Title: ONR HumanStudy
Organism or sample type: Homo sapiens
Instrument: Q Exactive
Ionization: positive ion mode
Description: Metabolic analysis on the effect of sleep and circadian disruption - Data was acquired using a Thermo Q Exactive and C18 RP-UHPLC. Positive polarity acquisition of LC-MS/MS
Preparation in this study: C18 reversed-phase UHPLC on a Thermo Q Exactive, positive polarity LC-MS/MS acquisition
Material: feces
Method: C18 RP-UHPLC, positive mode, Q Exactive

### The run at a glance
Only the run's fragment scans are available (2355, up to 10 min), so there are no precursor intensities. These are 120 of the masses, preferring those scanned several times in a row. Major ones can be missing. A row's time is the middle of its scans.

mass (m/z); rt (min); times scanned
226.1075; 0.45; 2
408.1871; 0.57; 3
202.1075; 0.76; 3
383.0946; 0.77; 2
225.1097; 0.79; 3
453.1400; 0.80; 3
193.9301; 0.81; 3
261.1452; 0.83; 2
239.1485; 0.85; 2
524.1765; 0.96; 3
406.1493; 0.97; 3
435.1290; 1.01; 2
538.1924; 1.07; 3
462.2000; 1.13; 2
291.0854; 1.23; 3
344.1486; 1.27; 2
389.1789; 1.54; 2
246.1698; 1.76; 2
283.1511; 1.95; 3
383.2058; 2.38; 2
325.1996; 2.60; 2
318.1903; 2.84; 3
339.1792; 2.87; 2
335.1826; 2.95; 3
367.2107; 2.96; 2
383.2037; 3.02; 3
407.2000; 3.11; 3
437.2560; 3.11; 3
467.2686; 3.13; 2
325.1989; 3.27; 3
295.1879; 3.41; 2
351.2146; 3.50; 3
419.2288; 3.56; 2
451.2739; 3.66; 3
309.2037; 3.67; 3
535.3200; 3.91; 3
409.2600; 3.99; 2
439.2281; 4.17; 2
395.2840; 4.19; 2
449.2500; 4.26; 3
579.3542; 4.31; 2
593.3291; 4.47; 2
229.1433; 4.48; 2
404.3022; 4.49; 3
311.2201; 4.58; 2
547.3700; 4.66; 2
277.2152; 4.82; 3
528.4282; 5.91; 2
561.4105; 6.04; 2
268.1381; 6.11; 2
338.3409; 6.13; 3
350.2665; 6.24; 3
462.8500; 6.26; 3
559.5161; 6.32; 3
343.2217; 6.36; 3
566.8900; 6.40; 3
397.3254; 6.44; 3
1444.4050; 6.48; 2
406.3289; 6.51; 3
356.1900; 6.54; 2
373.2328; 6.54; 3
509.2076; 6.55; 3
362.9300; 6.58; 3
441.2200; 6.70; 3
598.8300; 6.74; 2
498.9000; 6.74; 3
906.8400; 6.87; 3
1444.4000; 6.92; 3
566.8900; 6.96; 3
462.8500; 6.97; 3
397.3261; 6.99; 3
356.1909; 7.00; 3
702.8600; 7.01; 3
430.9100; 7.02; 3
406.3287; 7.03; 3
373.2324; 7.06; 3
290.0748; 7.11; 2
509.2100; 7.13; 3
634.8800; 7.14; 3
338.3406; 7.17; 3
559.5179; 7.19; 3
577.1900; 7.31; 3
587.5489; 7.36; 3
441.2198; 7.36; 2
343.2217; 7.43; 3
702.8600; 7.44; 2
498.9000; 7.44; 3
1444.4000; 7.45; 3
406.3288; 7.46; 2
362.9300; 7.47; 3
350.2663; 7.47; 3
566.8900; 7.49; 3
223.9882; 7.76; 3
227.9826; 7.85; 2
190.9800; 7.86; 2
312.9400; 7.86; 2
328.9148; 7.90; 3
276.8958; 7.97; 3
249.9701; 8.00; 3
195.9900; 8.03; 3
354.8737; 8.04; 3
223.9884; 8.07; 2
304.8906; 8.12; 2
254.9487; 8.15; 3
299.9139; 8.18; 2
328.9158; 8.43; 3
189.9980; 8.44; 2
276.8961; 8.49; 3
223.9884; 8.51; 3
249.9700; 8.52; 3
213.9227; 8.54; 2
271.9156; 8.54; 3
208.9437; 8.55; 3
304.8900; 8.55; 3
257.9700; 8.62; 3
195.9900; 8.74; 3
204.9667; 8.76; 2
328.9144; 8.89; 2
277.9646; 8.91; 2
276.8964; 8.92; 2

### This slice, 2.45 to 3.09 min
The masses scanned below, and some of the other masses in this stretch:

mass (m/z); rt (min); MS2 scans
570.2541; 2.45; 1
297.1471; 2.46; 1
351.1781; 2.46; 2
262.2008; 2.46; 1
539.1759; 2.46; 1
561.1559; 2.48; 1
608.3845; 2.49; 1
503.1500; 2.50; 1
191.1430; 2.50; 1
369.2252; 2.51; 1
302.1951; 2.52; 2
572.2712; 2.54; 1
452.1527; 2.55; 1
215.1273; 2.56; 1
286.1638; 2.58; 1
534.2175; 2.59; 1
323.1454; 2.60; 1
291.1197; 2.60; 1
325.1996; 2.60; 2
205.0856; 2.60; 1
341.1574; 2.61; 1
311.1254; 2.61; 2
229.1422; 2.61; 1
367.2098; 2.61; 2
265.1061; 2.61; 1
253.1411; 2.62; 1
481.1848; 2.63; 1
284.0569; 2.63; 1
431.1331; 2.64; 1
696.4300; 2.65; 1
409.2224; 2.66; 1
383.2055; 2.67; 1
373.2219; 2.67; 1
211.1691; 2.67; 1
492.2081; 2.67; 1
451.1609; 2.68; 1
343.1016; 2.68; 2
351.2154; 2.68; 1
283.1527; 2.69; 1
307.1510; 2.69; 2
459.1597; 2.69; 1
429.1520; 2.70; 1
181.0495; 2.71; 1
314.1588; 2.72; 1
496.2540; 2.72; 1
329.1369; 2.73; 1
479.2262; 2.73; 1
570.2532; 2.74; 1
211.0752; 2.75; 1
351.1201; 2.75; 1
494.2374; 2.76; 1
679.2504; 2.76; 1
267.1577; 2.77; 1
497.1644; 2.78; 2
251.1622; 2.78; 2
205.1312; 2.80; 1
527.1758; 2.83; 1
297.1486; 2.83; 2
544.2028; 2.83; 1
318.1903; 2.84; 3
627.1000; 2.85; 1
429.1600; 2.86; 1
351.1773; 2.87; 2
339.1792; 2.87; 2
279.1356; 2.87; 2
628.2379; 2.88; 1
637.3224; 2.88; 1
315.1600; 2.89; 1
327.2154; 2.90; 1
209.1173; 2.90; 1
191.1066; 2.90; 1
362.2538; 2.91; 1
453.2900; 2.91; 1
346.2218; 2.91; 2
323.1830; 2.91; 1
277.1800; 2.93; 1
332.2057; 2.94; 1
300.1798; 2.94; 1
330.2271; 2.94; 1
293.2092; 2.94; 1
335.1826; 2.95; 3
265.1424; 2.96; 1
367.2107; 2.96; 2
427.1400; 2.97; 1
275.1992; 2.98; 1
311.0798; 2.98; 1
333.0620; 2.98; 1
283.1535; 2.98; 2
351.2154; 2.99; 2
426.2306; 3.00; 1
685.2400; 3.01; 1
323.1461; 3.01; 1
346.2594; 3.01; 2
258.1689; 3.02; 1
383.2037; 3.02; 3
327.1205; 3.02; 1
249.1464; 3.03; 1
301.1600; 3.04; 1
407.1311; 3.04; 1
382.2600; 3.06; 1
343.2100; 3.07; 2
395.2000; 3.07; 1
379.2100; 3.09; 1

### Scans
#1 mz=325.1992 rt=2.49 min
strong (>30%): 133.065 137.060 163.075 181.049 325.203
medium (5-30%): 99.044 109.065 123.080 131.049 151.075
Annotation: Likely formula C18H28O5 ([M+H]+, ion C18H29O5+). This scan alone may not settle the call.
Peak formulas, by exact mass: 99.044: C5H7O2+; 109.065: C7H9O+; 131.049: C9H7O+; 133.065: C9H9O+; 137.060: C8H9O2+; 151.075: C9H11O2+; 163.075: C10H11O2+; 181.049: C9H9O4+; 325.203: C18H29O5+ (precursor)

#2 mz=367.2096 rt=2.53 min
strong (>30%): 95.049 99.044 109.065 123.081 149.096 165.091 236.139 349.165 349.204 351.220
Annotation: No formula scored well. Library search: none.

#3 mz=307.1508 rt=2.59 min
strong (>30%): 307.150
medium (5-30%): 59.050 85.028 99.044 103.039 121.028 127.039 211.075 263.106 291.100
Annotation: Likely formula C15H24O5 ([M+Na]+, ion C15H24NaO5+). This scan alone may not settle the call.
Peak formulas, by exact mass: 59.050: C3H7O+; 85.028: C4H5O2+; 99.044: C5H7O2+; 103.039: C4H7O3+; 121.028: C7H5O2+; 127.039: C6H7O3+; 307.150: C15H24NaO5+ (precursor)

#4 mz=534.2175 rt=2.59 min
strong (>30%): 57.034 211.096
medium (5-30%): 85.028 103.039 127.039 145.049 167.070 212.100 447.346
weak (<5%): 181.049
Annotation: Likely formula C23H32O13 ([M+NH4]+, ion C23H36NO13+).
Peak formulas, by exact mass: 57.034: C3H5O+; 85.028: C4H5O2+; 103.039: C4H7O3+; 127.039: C6H7O3+; 145.049: C6H9O4+; 167.070: C9H11O3+; 181.049: C9H9O4+; 211.096: C11H15O4+

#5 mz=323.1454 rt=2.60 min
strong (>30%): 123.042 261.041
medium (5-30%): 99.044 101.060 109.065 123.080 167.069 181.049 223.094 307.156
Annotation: No formula scored well. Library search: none.

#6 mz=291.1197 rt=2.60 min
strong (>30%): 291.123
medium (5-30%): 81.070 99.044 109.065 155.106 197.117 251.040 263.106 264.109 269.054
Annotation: Ion formula C14H20NaO5+; adduct and structure open. Another ion of the same compound would help confirm this.
Peak formulas, by exact mass: 81.070: C6H9+; 99.044: C5H7O2+; 109.065: C7H9O+; 155.106: C9H15O2+; 197.117: C11H17O3+ loss of C3H3NaO2; 291.123: C14H20NaO5+ (precursor)

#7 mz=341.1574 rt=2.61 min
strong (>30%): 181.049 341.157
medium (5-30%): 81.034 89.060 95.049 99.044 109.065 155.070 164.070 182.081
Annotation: By mass alone: 89.060 C4H9O2+. No formula scored well. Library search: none.

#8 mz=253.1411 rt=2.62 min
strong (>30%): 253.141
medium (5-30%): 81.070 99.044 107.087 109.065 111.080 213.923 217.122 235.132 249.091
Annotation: Losses from the precursor: H2O to 235.132. By mass alone: 81.070 C6H9+. No formula scored well. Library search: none.

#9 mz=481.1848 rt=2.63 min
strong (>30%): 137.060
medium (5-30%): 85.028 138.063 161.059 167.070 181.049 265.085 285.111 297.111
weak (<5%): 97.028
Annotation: Likely formula C27H28O8 ([M+H]+, ion C27H29O8+).
Peak formulas, by exact mass: 85.028: C4H5O2+; 97.028: C5H5O2+; 137.060: C8H9O2+; 161.059: C10H9O2+; 167.070: C9H11O3+; 181.049: C9H9O4+; 265.085: C17H13O3+; 285.111: C17H17O4+; 297.111: C18H17O4+

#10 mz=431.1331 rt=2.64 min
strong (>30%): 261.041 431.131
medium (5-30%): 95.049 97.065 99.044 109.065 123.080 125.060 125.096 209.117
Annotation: No formula scored well. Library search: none.

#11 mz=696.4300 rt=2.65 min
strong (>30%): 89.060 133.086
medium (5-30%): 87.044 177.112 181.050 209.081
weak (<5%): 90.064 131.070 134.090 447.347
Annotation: [M+NH4]+ of C30H62O16, probably HO-PEG15-OH, OCCOCCOCCOCCOCCOCCOCCOCCOCCOCCOCCOCCOCCOCCOCCO. Likely class: Organooxygen compounds.
Peak formulas, by exact mass: 87.044: C4H7O2+; 89.060: C4H9O2+ (piece *CCOCCO); 131.070: C6H11O3+; 133.086: C6H13O3+ (piece *CCOCCOCCO); 177.112: C8H17O4+ (piece *CCOCCOCCOCCO); 181.050: C9H9O4+; 209.081: C11H13O4+
Chance of each structure for C30H62O16 [M+NH4]+: HO-PEG15-OH, OCCOCCOCCOCCOCCOCCOCCOCCOCCOCCOCCOCCOCCOCCOCCO 88%; other 12%

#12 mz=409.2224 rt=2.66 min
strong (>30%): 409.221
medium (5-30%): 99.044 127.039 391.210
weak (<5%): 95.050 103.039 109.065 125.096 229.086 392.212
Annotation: Likely formula C20H34O7 ([M+Na]+, ion C20H34NaO7+).
Peak formulas, by exact mass: 95.050: C6H7O+; 99.044: C5H7O2+; 103.039: C4H7O3+; 109.065: C7H9O+; 127.039: C6H7O3+; 391.210: C20H32NaO6+ loss of H2O; 409.221: C20H34NaO7+ (precursor)

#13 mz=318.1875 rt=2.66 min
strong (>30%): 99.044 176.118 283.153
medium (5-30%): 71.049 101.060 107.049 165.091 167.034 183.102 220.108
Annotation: No formula scored well. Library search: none.

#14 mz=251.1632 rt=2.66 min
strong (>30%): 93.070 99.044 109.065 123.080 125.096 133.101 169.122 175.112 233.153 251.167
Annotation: Losses from the precursor: H2O to 233.153. Formula candidates: C15H23O3+ 0.89. Assuming C15H23O3+: fragments: 233.153 C15H21O2+, 175.112 C12H15O+, 169.122 C10H17O2+, 133.101 C10H13+, 109.065 C7H9O+, 99.044 C5H7O2+, 93.070 C7H9+. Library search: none. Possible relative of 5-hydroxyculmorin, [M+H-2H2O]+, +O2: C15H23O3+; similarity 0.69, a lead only.

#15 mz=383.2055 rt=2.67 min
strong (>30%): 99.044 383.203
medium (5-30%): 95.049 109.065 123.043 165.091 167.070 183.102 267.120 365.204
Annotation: Tentative composition C20H31O7+. This scan alone may not settle the call.
Peak formulas, by exact mass: 95.049: C6H7O+; 99.044: C5H7O2+; 109.065: C7H9O+; 123.043: C7H7O2+; 165.091: C10H13O2+; 167.070: C9H11O3+; 183.102: C10H15O3+; 383.203: C20H31O7+ (precursor)

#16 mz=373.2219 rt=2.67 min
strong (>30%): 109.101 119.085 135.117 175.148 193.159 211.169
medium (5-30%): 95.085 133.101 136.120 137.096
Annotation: Likely formula C19H32O7 ([M+H]+, ion C19H33O7+).
Peak formulas, by exact mass: 95.085: C7H11+; 109.101: C8H13+; 119.085: C9H11+; 133.101: C10H13+; 135.117: C10H15+; 137.096: C9H13O+; 175.148: C13H19+; 193.159: C13H21O+; 211.169: C13H23O2+
Chance of each structure for C19H32O7 [M+H]+: CC1=CC(=O)CC(C)(C)C1CCC(C)OC1OC(CO)C(O)C(O)C1O 12%; other 88%

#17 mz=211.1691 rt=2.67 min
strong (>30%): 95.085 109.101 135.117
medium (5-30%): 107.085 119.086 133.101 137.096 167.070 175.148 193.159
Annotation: Likely formula C13H22O2 ([M+H]+, ion C13H23O2+).
Peak formulas, by exact mass: 95.085: C7H11+; 107.085: C8H11+; 109.101: C8H13+; 133.101: C10H13+; 135.117: C10H15+ loss of C3H8O2; 137.096: C9H13O+ loss of C4H10O; 175.148: C13H19+ loss of 2 H2O; 193.159: C13H21O+ loss of H2O

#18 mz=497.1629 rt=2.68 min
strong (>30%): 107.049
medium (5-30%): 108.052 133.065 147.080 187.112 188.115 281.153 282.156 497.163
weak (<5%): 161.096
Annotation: Likely formula C21H30O12 ([M+Na]+, ion C21H30NaO12+). This scan alone may not settle the call.
Peak formulas, by exact mass: 107.049: C7H7O+; 133.065: C9H9O+; 147.080: C10H11O+; 161.096: C11H13O+; 187.112: C13H15O+; 497.163: C21H30NaO12+ (precursor)

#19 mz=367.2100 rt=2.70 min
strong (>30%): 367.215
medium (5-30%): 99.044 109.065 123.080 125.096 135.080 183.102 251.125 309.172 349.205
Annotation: No formula scored well. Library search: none.

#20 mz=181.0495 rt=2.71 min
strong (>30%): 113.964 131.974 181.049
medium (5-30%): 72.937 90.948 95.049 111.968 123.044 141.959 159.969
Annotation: Ion formula C9H9O4+; adduct and structure open. May be an in-source fragment. Some main peaks are unassigned, so the spectrum may be mixed.

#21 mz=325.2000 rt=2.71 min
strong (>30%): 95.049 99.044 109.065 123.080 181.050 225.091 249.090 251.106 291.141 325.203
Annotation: Likely formula C18H28O5 ([M+H]+, ion C18H29O5+). This scan alone may not settle the call.
Peak formulas, by exact mass: 95.049: C6H7O+; 99.044: C5H7O2+; 109.065: C7H9O+; 181.050: C9H9O4+; 325.203: C18H29O5+ (precursor)

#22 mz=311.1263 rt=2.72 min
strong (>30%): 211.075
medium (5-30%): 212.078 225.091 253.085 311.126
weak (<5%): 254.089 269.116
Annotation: Likely formula C19H18O4 ([M+H]+, ion C19H19O4+).
Peak formulas, by exact mass: 211.075: C14H11O2+; 225.091: C15H13O2+ loss of C4H6O2; 253.085: C16H13O3+ loss of C3H6O; 269.116: C17H17O3+ loss of C2H2O; 311.126: C19H19O4+ (precursor)
Chance of each structure for C19H18O4 [M+H]+: O=C1CCc2ccc(O)c(c2)-c2cc(ccc2O)CCC(=O)C1 (in silico) 7%; O=C1C=CC(O)Cc2ccc(O)c(c2)-c2cc(ccc2O)CC1 6%; other 87%

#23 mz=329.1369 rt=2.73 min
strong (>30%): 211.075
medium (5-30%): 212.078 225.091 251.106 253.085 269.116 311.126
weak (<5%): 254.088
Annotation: Tentatively O=C1CCc2ccc(O)c(c2)-c2cc(ccc2O)CC(O)C(O)C1 or a related isomer (C19H20O5, [M+H]+).
Peak formulas, by exact mass: 211.075: C14H11O2+; 225.091: C15H13O2+; 251.106: C17H15O2+ loss of C2H6O3; 253.085: C16H13O3+ loss of C3H8O2; 269.116: C17H17O3+ loss of C2H4O2; 311.126: C19H19O4+ loss of H2O
Chance of each structure for C19H20O5 [M+H]+: O=C1CCc2ccc(O)c(c2)-c2cc(ccc2O)CC(O)C(O)C1 34%; Casuarinondiol, O=C1CCC(O)Cc2ccc(O)c(c2)-c2cc(ccc2O)CC1O 5%; other 61%

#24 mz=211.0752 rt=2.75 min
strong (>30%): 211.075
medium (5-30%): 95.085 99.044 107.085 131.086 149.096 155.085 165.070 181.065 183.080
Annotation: Ion formula C14H11O2+; adduct and structure open. May be an in-source fragment.

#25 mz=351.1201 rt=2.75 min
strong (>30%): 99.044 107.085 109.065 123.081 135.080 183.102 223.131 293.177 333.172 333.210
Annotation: Comes out with scan 23, and together they fit one molecule, C19H20O5, as [M+H]+ there and [M+Na]+ here. That would make the ion C19H20NaO5+.
Peak formulas, by exact mass: 99.044: C5H7O2+; 107.085: C8H11+; 109.065: C7H9O+; 135.080: C9H11O+; 183.102: C10H15O3+

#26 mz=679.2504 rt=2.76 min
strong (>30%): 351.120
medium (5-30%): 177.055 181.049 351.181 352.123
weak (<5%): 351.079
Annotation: Appears at about the same time as scan 23, and together they fit one molecule, C19H20O5, as [M+H]+ there and [2M+Na]+ here. The ion is then C38H40NaO10+.
Peak formulas, by exact mass: 177.055: C10H9O3+; 181.049: C9H9O4+

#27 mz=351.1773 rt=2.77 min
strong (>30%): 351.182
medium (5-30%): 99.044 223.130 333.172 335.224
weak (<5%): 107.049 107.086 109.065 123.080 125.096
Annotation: By mass alone: 107.086 C8H11+. No formula scored well. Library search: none.

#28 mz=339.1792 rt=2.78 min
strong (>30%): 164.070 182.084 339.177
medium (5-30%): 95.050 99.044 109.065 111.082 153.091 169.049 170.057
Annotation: By mass alone: 111.082 C7H11O+, 95.050 C6H7O+. No formula scored well. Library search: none.

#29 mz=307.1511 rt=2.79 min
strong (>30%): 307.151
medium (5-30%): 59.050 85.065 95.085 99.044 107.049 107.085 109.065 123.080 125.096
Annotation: Likely formula C15H24O5 ([M+Na]+, ion C15H24NaO5+). This scan alone may not settle the call.
Peak formulas, by exact mass: 59.050: C3H7O+; 85.065: C5H9O+; 95.085: C7H11+; 99.044: C5H7O2+; 107.049: C7H7O+; 107.085: C8H11+; 109.065: C7H9O+; 307.151: C15H24NaO5+ (precursor)

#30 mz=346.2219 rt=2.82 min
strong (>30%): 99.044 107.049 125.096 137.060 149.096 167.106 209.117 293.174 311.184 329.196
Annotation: Tentative composition C17H32NO6+. This scan alone may not settle the call.
Peak formulas, by exact mass: 99.044: C5H7O2+; 107.049: C7H7O+; 137.060: C8H9O2+; 149.096: C10H13O+; 167.106: C10H15O2+; 293.174: C17H25O4+ loss of 2 H2O + NH3; 311.184: C17H27O5+ loss of H2O + NH3; 329.196: C17H29O6+ loss of NH3

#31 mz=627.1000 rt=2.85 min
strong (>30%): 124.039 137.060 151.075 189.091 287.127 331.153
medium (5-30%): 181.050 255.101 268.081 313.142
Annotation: No formula scored well. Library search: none.

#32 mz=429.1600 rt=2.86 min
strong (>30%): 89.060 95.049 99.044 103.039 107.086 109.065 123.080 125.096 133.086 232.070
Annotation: By mass alone: 107.086 C8H11+, 103.039 C4H7O3+, 89.060 C4H9O2+. No formula scored well. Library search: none.

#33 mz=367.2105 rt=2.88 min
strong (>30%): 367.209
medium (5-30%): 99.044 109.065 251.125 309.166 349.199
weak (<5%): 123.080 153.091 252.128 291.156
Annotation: Reads as magnesium adduct ion (MgC16H36O5Cl+).

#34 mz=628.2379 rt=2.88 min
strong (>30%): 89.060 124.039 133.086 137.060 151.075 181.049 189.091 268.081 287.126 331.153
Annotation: By mass alone: 89.060 C4H9O2+. Formula candidates: C32H38NO12+ 0.27. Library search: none.

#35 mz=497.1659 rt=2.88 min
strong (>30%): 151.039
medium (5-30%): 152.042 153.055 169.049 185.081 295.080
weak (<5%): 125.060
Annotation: Tentatively COc1cc(C(=O)OCC2OC(Oc3cc(OC)c(OC)c(OC)c3)C(O)C(O)C2O)ccc1O or a related isomer (C23H28O12, [M+H]+).
Peak formulas, by exact mass: 125.060: C7H9O2+; 151.039: C8H7O3+; 153.055: C8H9O3+; 169.049: C8H9O4+; 185.081: C9H13O4+; 295.080: C14H15O7+
Chance of each structure for C23H28O12 [M+H]+: COc1cc(C(=O)OCC2OC(Oc3cc(OC)c(OC)c(OC)c3)C(O)C(O)C2O)ccc1O 42%; other 58%

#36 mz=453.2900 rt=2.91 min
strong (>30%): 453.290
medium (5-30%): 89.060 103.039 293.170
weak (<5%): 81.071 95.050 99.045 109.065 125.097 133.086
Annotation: By mass alone: 103.039 C4H7O3+, 99.045 C5H7O2+, 89.060 C4H9O2+, 81.071 C6H9+. No formula scored well. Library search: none.

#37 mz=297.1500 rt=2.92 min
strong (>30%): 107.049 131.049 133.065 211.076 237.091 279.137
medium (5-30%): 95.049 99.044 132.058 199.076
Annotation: Likely formula C19H20O3 ([M+H]+, ion C19H21O3+).
Peak formulas, by exact mass: 95.049: C6H7O+; 99.044: C5H7O2+; 107.049: C7H7O+; 131.049: C9H7O+; 133.065: C9H9O+; 199.076: C13H11O2+ loss of C6H10O; 211.076: C14H11O2+ loss of C5H10O; 237.091: C16H13O2+ loss of C3H8O; 279.137: C19H19O2+ loss of H2O

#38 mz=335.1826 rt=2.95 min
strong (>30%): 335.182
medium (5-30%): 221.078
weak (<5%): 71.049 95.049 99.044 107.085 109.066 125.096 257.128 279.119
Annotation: Likely formula C17H28O5 ([M+Na]+, ion C17H28NaO5+).
Peak formulas, by exact mass: 71.049: C4H7O+; 95.049: C6H7O+; 99.044: C5H7O2+; 107.085: C8H11+; 109.066: C7H9O+; 221.078: C10H14NaO4+; 279.119: C13H20NaO5+ loss of C4H8; 335.182: C17H28NaO5+ (precursor)

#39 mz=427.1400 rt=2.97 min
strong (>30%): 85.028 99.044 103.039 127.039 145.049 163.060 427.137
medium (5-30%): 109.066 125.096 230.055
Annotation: Likely formula C21H24O8 ([M+Na]+, ion C21H24NaO8+). This scan alone may not settle the call.
Peak formulas, by exact mass: 85.028: C4H5O2+; 99.044: C5H7O2+; 103.039: C4H7O3+; 109.066: C7H9O+; 127.039: C6H7O3+; 145.049: C6H9O4+; 163.060: C6H11O5+; 427.137: C21H24NaO8+ (precursor)
Chance of each structure for C21H24O8 [M+Na]+: COC(=O)C=Cc1ccc(OC(CO)C(O)c2ccc(O)c(OC)c2)c(OC)c1 6%; armaosigenin, COc1cc(C(O)C(CO)Oc2c(OC)cc(C=CC=O)cc2OC)ccc1O 4%; other 90%

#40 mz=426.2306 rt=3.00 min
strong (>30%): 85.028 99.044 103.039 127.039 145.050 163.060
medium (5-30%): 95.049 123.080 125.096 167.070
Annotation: Formula candidates: C22H36NO5S+ 0.57. Assuming C22H36NO5S+: fragment formulas: 167.070 C9H11O3+, 163.060 C6H11O5+, 145.050 C6H9O4+, 127.039 C6H7O3+, 103.039 C4H7O3+, 99.044 C5H7O2+, 95.049 C6H7O+, 85.028 C4H5O2+. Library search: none.

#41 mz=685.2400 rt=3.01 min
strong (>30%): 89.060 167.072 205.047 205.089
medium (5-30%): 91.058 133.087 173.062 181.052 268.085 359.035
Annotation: By mass alone: 89.060 C4H9O2+. No formula scored well. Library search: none.

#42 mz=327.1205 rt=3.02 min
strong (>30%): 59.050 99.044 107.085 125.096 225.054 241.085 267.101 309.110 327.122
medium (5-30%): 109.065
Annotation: Losses from the precursor: H2O to 309.110, C2H4O2 to 267.101. Formula candidates: C19H19O5+ 0.71; C17H20NaO5+ 0.12; C11H23N2O7S+ 0.10. Assuming C19H19O5+: fragment formulas: 309.110 C19H17O4+, 267.101 C17H15O3+, 241.085 C15H13O3+, 225.054 C14H9O3+, 109.065 C7H9O+, 107.085 C8H11+, 99.044 C5H7O2+, 59.050 C3H7O+. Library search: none.

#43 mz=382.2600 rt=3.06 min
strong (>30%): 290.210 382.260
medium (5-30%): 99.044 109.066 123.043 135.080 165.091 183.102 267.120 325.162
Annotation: Tentative composition C21H36NO5+.
Peak formulas, by exact mass: 99.044: C5H7O2+; 109.066: C7H9O+; 123.043: C7H7O2+; 135.080: C9H11O+; 165.091: C10H13O2+; 183.102: C10H15O3+; 290.210: C18H28NO2+ loss of C3H8O3; 382.260: C21H36NO5+ (precursor)

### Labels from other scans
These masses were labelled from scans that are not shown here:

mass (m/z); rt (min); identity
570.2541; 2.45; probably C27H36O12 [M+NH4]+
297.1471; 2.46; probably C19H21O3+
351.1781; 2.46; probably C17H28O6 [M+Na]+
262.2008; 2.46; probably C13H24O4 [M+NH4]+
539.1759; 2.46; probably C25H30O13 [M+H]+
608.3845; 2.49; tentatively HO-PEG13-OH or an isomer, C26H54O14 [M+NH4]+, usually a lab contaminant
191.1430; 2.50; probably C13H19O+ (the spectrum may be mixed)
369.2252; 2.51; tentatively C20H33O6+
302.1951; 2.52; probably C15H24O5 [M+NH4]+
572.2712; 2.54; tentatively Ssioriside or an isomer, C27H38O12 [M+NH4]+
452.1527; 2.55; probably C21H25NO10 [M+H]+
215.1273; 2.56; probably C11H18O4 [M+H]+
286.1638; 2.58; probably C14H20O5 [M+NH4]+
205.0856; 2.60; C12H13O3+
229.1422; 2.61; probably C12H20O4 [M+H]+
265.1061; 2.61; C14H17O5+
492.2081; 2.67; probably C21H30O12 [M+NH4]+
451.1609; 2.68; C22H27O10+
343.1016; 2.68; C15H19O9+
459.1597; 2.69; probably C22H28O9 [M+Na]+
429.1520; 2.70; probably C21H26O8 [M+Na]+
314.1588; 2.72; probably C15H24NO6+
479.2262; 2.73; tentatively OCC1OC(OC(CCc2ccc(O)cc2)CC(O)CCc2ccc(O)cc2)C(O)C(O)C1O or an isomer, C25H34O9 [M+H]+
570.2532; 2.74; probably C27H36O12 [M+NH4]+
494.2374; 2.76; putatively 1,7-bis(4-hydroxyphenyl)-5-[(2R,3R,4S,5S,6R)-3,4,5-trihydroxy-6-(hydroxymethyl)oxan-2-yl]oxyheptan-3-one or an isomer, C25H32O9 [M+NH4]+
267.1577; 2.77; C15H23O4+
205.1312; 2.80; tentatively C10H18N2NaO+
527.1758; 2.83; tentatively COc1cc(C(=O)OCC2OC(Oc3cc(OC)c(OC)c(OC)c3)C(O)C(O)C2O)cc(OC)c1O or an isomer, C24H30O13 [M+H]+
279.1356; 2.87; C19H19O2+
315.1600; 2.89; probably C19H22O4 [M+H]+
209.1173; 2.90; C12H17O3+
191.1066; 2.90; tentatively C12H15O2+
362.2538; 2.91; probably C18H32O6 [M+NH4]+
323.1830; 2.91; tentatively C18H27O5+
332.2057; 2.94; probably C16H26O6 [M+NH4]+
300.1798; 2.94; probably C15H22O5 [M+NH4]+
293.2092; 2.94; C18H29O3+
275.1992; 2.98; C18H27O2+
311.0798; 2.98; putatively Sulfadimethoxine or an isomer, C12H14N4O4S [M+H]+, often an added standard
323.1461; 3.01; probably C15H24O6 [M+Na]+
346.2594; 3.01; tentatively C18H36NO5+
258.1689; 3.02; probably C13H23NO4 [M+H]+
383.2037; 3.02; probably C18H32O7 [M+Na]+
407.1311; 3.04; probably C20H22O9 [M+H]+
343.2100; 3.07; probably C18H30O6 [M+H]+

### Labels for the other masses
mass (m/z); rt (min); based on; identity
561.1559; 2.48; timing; probably [M+Na]+ of the molecule that gives 539.1759 (C25H30O13)
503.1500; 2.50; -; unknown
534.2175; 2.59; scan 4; probably C23H32O13 [M+NH4]+
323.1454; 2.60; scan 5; unknown
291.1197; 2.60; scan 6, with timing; probably [M+Na]+ of the molecule that gives 286.1638 (C14H20O5)
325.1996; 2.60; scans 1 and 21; probably C18H28O5 [M+H]+
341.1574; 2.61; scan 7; unknown
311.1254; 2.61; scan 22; probably C19H18O4 [M+H]+
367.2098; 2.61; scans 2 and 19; unknown
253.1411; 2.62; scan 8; unknown
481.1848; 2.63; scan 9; probably C27H28O8 [M+H]+
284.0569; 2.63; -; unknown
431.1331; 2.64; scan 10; unknown
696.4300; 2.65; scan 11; likely HO-PEG15-OH, C30H62O16 [M+NH4]+, usually a lab contaminant
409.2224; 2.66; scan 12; probably C20H34O7 [M+Na]+
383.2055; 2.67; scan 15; tentatively C20H31O7+
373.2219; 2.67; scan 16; probably C19H32O7 [M+H]+
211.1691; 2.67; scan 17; probably C13H22O2 [M+H]+
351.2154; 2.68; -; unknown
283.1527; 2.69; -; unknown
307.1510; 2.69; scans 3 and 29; probably C15H24O5 [M+Na]+
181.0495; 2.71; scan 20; probably C9H9O4+ (the spectrum may be mixed)
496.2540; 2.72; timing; probably [M+NH4]+ of the molecule that gives 479.2262 (C25H34O9)
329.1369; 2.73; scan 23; tentatively O=C1CCc2ccc(O)c(c2)-c2cc(ccc2O)CC(O)C(O)C1 or an isomer, C19H20O5 [M+H]+
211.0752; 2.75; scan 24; probably C14H11O2+
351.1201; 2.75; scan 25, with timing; probably [M+Na]+ of the molecule that gives 329.1369 (tentatively O=C1CCc2ccc(O)c(c2)-c2cc(ccc2O)CC(O)C(O)C1 or an isomer)
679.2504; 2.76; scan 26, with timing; probably [2M+Na]+ of the molecule that gives 329.1369 (tentatively O=C1CCc2ccc(O)c(c2)-c2cc(ccc2O)CC(O)C(O)C1 or an isomer)
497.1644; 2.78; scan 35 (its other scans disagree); tentatively COc1cc(C(=O)OCC2OC(Oc3cc(OC)c(OC)c(OC)c3)C(O)C(O)C2O)ccc1O or an isomer, C23H28O12 [M+H]+
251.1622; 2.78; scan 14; unknown
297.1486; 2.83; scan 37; probably C19H20O3 [M+H]+
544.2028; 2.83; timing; probably [M+NH4]+ of the molecule that gives 527.1758 (C24H30O13)
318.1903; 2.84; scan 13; unknown
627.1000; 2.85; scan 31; unknown
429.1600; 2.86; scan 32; unknown
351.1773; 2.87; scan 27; unknown
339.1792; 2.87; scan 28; unknown
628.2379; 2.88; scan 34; unknown
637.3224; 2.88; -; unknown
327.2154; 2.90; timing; probably [M+H-H2O]+ of the molecule that gives 362.2538 (C18H32O6)
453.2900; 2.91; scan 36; unknown
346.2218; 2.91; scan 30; tentatively C17H32NO6+
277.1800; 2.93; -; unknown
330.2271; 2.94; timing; probably [M+NH4]+ of the molecule that gives 335.1826 (C17H28O5)
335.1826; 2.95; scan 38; probably C17H28O5 [M+Na]+
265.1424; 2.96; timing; probably [M+H-H2O]+ of the molecule that gives 300.1798 (C15H22O5)
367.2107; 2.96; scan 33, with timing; probably [M+Na]+ of the molecule that gives 362.2538 (C18H32O6)
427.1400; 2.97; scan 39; probably C21H24O8 [M+Na]+
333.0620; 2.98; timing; probably [M+Na]+ of the molecule that gives 311.0798 (putatively Sulfadimethoxine or an isomer), often an added standard
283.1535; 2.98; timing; probably [M+H]+ of the molecule that gives 300.1798 (C15H22O5)
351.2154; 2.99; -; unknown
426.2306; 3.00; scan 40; unknown
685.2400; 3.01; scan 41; unknown
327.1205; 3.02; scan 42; unknown
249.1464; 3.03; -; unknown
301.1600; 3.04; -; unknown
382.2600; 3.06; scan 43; tentatively C21H36NO5+
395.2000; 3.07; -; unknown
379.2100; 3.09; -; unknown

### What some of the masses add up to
- At 2.46 min, 2 masses probably come from one molecule, C25H30O13: 539.1759 [M+H]+ and 561.1559 [M+Na]+.
- At 2.58 min, 2 masses probably come from one molecule, C14H20O5: 286.1638 [M+NH4]+ and 291.1197 [M+Na]+.
- At 2.73 min, 3 masses probably come from one molecule, tentatively O=C1CCc2ccc(O)c(c2)-c2cc(ccc2O)CC(O)C(O)C1 or an isomer (C19H20O5): 329.1369 [M+H]+, 351.1201 [M+Na]+ and 679.2504 [2M+Na]+.
- At 2.73 min, 2 masses probably come from one molecule, tentatively OCC1OC(OC(CCc2ccc(O)cc2)CC(O)CCc2ccc(O)cc2)C(O)C(O)C1O or an isomer (C25H34O9): 479.2262 [M+H]+ and 496.2540 [M+NH4]+.
- At 2.83 min, 2 masses probably come from one molecule, tentatively COc1cc(C(=O)OCC2OC(Oc3cc(OC)c(OC)c(OC)c3)C(O)C(O)C2O)cc(OC)c1O or an isomer (C24H30O13): 527.1758 [M+H]+ and 544.2028 [M+NH4]+.
- At 2.91 min, 3 masses probably come from one molecule, C18H32O6: 362.2538 [M+NH4]+, 367.2107 [M+Na]+ and 327.2154 [M+H-H2O]+.
- At 2.94 min, 3 masses probably come from one molecule, C15H22O5: 300.1798 [M+NH4]+, 283.1535 [M+H]+ and 265.1424 [M+H-H2O]+.
- At 2.95 min, 2 masses probably come from one molecule, C17H28O5: 335.1826 [M+Na]+ and 330.2271 [M+NH4]+.
- At 2.98 min, 2 masses probably come from one molecule, putatively Sulfadimethoxine or an isomer (C12H14N4O4S), often an added standard: 311.0798 [M+H]+ and 333.0620 [M+Na]+.